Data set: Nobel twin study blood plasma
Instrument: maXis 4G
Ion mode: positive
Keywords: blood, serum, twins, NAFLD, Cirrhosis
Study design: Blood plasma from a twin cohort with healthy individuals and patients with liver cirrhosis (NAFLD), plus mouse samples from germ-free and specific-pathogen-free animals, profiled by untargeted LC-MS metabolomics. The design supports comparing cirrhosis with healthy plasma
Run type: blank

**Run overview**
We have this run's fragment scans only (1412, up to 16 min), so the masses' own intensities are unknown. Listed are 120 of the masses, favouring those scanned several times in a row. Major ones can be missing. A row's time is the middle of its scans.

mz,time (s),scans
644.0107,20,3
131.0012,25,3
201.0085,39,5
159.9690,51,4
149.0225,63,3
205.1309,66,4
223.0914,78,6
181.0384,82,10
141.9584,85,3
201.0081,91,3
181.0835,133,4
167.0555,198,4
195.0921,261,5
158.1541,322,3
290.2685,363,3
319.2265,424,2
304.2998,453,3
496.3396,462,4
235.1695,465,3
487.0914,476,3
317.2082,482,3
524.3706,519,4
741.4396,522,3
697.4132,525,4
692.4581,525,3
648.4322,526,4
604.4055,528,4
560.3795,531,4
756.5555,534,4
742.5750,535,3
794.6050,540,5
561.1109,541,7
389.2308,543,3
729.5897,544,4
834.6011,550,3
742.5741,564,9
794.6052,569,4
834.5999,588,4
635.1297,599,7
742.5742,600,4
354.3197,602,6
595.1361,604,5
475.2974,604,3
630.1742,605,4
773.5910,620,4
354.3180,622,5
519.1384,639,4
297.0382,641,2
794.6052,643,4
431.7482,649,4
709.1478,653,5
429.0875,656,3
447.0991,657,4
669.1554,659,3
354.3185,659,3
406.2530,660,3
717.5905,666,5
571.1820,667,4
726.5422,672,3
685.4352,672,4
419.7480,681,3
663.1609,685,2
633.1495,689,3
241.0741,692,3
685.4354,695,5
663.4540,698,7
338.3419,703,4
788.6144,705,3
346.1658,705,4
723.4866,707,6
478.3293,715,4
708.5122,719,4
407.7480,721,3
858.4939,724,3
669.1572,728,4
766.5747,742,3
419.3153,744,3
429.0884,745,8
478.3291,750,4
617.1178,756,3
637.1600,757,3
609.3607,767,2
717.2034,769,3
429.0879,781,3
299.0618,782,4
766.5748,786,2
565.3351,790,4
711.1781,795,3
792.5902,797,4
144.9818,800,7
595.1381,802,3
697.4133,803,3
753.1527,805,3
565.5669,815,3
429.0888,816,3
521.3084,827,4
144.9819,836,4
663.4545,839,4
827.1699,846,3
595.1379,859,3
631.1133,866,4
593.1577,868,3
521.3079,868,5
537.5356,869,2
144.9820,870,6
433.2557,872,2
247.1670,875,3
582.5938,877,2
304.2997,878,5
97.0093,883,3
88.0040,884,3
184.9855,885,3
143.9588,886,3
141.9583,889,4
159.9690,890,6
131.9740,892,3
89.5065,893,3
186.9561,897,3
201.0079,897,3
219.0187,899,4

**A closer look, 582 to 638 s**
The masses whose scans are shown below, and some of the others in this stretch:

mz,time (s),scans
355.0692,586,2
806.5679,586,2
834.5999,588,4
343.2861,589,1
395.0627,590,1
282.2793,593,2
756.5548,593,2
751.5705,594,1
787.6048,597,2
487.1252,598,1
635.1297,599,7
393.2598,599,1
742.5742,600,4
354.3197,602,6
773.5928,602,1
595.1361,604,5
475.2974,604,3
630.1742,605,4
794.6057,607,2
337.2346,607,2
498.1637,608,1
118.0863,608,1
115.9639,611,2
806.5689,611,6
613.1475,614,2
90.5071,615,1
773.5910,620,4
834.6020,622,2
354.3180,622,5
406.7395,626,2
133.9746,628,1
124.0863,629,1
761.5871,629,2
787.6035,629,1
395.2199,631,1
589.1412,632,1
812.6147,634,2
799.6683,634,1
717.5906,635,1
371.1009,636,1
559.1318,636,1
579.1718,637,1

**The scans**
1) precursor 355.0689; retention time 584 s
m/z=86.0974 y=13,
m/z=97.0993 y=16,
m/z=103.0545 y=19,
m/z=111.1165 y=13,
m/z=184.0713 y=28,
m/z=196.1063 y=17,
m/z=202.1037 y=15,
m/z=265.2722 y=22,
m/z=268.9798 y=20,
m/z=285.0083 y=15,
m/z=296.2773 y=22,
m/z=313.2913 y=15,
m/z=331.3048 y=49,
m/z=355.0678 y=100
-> Formula: undetermined. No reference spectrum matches.

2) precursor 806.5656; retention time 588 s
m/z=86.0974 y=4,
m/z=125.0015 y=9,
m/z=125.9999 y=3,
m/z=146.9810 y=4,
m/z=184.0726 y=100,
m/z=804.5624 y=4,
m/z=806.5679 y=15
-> Ion C46H81NO8P+, likely [M+H]+ of C46H80NO8P; structure open. Class: Glycerophospholipids. A better scan would help confirm this.
Annotated peaks: 806.5679 precursor; 184.0726 C5H15NO4P+

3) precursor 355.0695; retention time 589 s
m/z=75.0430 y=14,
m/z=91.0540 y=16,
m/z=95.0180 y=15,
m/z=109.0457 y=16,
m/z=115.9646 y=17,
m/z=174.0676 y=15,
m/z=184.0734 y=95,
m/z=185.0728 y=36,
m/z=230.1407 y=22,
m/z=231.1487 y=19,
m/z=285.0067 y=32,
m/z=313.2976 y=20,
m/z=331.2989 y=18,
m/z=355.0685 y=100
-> Formula: undetermined. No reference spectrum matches.

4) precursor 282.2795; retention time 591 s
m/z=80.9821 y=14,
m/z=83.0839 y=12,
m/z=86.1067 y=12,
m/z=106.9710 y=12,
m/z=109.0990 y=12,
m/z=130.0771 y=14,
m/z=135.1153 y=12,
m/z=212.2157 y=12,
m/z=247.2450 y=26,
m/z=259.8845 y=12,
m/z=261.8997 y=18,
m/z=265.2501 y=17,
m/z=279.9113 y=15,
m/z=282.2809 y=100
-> Best ion formula, uncertain: C18H36NO+. Some main peaks are unassigned, so the spectrum may be mixed.

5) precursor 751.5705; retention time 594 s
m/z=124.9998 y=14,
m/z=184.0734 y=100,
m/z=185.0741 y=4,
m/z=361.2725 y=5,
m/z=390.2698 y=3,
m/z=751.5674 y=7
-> Tentatively the lipid SM 38:5;O2 (C43H79N2O6P, [M+H]+). A better scan would help confirm this.
Annotated peaks: 751.5674 precursor; 361.2725 C23H37O3+; 184.0734 C5H15NO4P+; 124.9998 C2H6O4P+

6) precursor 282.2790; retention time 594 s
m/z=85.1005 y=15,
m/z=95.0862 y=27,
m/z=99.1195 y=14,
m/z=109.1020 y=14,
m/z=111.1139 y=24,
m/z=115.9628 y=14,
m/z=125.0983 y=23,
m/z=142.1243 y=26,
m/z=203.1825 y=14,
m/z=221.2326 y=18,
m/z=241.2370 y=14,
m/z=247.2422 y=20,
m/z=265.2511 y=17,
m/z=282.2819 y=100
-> Mass differences fit H2O + NH3 to 247.2422. Formula: undetermined. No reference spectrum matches.

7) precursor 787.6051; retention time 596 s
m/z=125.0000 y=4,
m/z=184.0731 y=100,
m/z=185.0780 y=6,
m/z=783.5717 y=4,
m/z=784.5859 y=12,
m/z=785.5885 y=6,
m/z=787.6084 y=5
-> The ion is C44H85NO8P+. Class: Glycerophospholipids. What was isolated is the M+1 isotope of that ion.

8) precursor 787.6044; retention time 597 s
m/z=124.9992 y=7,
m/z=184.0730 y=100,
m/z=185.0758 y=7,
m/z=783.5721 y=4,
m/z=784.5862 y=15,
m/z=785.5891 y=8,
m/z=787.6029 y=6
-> The ion is C44H85NO8P+. What was isolated is the M+1 isotope of that ion.

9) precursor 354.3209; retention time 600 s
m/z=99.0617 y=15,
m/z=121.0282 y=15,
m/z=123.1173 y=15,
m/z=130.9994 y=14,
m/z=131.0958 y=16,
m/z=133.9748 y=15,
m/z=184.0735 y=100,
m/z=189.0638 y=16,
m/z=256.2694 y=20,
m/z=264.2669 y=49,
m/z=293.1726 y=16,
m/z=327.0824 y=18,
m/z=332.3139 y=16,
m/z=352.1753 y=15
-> Formula: undetermined. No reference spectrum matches.

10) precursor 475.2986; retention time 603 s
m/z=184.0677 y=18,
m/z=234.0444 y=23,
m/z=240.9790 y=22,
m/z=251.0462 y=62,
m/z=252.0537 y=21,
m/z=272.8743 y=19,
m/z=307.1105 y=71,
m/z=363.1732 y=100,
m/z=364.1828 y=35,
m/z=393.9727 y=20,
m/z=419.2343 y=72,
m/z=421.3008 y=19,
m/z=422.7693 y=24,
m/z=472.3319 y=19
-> Best ion formula, uncertain: C28H44O4P+.

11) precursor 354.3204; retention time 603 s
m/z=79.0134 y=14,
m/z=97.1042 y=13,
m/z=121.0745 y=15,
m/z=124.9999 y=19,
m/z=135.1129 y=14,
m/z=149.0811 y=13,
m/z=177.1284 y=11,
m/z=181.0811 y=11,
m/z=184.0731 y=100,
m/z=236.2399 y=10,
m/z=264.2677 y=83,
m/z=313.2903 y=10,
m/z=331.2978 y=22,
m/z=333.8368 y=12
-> Formula: undetermined. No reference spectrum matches.

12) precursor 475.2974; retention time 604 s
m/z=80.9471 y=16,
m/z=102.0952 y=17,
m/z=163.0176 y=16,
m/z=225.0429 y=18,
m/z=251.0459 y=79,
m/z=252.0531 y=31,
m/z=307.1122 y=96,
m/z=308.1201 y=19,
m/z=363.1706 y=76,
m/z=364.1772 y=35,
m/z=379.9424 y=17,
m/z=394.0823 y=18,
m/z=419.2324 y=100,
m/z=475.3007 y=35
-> Best ion formula, uncertain: C28H44O4P+.

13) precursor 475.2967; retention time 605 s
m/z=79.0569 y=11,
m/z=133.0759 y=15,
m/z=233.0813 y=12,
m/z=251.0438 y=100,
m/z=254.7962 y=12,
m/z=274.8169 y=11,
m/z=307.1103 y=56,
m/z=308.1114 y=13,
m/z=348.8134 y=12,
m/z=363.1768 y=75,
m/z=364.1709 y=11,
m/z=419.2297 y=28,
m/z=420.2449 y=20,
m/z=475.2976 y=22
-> Best ion formula, uncertain: C28H44O4P+. Some main peaks are unassigned, so the spectrum may be mixed.

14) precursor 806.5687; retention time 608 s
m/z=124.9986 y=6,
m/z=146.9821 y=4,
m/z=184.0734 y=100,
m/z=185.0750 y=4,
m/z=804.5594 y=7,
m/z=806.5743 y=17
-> Ion C46H81NO8P+, likely [M+H]+ of C46H80NO8P; structure open. A better scan would help confirm this.
Annotated peaks: 806.5743 precursor; 184.0734 C5H15NO4P+

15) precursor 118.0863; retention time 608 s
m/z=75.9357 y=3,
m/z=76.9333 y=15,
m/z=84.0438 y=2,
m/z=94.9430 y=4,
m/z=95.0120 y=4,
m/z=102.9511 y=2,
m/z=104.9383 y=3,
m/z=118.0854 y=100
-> Best ion formula, uncertain: C5H12NO2+. A better scan would help confirm this.

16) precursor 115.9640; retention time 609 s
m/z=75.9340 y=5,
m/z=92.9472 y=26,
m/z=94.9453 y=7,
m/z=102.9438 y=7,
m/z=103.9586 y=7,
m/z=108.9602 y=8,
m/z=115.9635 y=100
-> Reads as inorganic or metal-containing ion. A better scan would help confirm this.

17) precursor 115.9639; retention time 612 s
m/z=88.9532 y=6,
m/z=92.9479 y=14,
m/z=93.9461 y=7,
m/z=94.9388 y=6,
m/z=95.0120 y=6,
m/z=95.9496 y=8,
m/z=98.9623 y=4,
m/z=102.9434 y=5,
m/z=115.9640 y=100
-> Reads as inorganic or metal-containing ion.

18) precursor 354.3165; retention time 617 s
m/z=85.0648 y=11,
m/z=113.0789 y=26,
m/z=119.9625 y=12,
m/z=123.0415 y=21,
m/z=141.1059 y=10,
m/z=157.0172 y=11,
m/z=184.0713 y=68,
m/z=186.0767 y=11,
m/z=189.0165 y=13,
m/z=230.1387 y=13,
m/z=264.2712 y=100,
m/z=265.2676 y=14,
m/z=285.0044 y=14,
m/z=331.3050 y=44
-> Formula: undetermined. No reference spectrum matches.

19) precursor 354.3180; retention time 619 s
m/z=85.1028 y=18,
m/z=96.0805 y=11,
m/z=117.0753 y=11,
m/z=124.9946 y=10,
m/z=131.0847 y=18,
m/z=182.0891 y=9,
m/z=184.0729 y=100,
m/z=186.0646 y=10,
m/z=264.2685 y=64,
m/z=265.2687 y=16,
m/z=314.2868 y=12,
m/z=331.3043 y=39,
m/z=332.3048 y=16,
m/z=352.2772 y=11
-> Formula: undetermined. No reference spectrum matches.

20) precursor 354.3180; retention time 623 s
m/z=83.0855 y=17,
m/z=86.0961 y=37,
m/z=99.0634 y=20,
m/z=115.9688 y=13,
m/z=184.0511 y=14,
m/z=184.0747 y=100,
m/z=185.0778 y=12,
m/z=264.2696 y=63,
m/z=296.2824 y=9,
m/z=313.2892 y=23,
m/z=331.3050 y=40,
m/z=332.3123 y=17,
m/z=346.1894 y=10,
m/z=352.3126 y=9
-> Formula: undetermined. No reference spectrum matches.

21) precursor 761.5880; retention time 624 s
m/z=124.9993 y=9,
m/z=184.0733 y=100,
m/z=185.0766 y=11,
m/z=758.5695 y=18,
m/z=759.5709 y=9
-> Probably PC 34:1, C42H82NO8P, as [M+H]+. What was isolated is the M+1 isotope of that ion.

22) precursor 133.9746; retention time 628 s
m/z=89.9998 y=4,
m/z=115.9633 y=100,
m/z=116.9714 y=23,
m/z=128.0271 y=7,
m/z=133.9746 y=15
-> Reads as inorganic or metal-containing ion.

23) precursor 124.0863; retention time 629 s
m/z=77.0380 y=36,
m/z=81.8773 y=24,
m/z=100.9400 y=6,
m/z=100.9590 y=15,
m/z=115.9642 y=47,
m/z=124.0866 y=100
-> The ion is C6H10N3+. A better scan would help confirm this.

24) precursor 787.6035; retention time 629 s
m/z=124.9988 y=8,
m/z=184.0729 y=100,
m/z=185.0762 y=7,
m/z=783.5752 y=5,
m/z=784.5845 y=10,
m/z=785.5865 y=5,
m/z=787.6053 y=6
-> The ion is C44H85NO8P+. What was isolated is the M+1 isotope of that ion.

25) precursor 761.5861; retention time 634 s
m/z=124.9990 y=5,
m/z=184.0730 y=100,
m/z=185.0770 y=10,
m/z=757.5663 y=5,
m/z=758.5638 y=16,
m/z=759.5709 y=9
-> Probably PC 34:1, C42H82NO8P, as [M+H]+. What was isolated is the M+1 isotope of that ion.

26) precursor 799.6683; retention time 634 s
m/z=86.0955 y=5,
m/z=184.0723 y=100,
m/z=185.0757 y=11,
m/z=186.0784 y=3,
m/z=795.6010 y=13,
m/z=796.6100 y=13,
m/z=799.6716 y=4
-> Probably SM 41:2;O2, C46H91N2O6P, as [M+H]+.
Annotated peaks: 799.6716 precursor; 184.0723 C5H15NO4P+; 86.0955 C5H12N+

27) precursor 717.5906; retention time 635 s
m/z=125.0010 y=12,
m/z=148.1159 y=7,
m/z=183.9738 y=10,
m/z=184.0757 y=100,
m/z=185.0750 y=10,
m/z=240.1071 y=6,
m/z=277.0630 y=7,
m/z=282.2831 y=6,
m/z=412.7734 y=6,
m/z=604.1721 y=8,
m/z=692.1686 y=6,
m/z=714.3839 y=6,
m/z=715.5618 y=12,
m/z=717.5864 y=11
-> Probably SM 35:1;O2, C40H81N2O6P, as [M+H]+.
Annotated peaks: 717.5864 precursor; 184.0757 C12H10NO+

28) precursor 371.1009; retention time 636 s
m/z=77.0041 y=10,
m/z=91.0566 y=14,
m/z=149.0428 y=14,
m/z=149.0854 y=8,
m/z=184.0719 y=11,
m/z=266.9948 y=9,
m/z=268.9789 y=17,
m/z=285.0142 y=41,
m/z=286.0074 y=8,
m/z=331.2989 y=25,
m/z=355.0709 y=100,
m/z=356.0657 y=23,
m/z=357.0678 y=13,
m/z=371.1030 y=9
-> Best ion formula, uncertain: C27H16P+. Possibly formed in the source. Some main peaks are unassigned, so the spectrum may be mixed.

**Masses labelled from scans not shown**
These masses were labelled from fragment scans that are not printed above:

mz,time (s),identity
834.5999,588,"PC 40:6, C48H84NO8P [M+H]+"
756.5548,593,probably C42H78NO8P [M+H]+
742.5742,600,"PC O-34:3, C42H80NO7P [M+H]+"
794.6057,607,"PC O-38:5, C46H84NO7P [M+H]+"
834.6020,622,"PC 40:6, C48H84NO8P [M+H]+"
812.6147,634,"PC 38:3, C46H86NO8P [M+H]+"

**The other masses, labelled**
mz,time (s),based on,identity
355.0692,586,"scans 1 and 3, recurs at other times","no label (perhaps background, or a peak's tail)"
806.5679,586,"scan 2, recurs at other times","probably C46H80NO8P [M+H]+ (perhaps background, or a peak's tail)"
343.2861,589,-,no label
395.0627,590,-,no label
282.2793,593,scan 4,tentatively C18H36NO+ (the spectrum may be mixed)
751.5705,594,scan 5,"tentatively SM 38:5;O2, C43H79N2O6P [M+H]+"
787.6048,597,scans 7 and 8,perhaps an isotope peak of C44H85NO8P+
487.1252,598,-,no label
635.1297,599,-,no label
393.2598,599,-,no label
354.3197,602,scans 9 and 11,no label
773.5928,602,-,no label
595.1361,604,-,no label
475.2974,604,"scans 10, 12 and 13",tentatively C28H44O4P+
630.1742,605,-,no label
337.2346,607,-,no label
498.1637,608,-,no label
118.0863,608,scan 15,tentatively C5H12NO2+
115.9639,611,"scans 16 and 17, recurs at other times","probably an inorganic or metal-containing ion (perhaps background, or a peak's tail)"
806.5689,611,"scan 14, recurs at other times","probably C46H80NO8P [M+H]+ (perhaps background, or a peak's tail)"
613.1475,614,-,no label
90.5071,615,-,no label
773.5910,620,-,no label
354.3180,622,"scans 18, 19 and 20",no label
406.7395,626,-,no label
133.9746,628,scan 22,probably an inorganic or metal-containing ion
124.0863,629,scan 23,probably C6H10N3+
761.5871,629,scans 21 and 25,perhaps an isotope peak of C42H83NO8P+
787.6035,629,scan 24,perhaps an isotope peak of C44H85NO8P+
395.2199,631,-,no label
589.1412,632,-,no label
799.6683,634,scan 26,"likely SM 41:2;O2, C46H91N2O6P [M+H]+"
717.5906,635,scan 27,"likely SM 35:1;O2, C40H81N2O6P [M+H]+"
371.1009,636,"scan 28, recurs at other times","tentatively C27H16P+ (the spectrum may be mixed) (perhaps background, or a peak's tail)"
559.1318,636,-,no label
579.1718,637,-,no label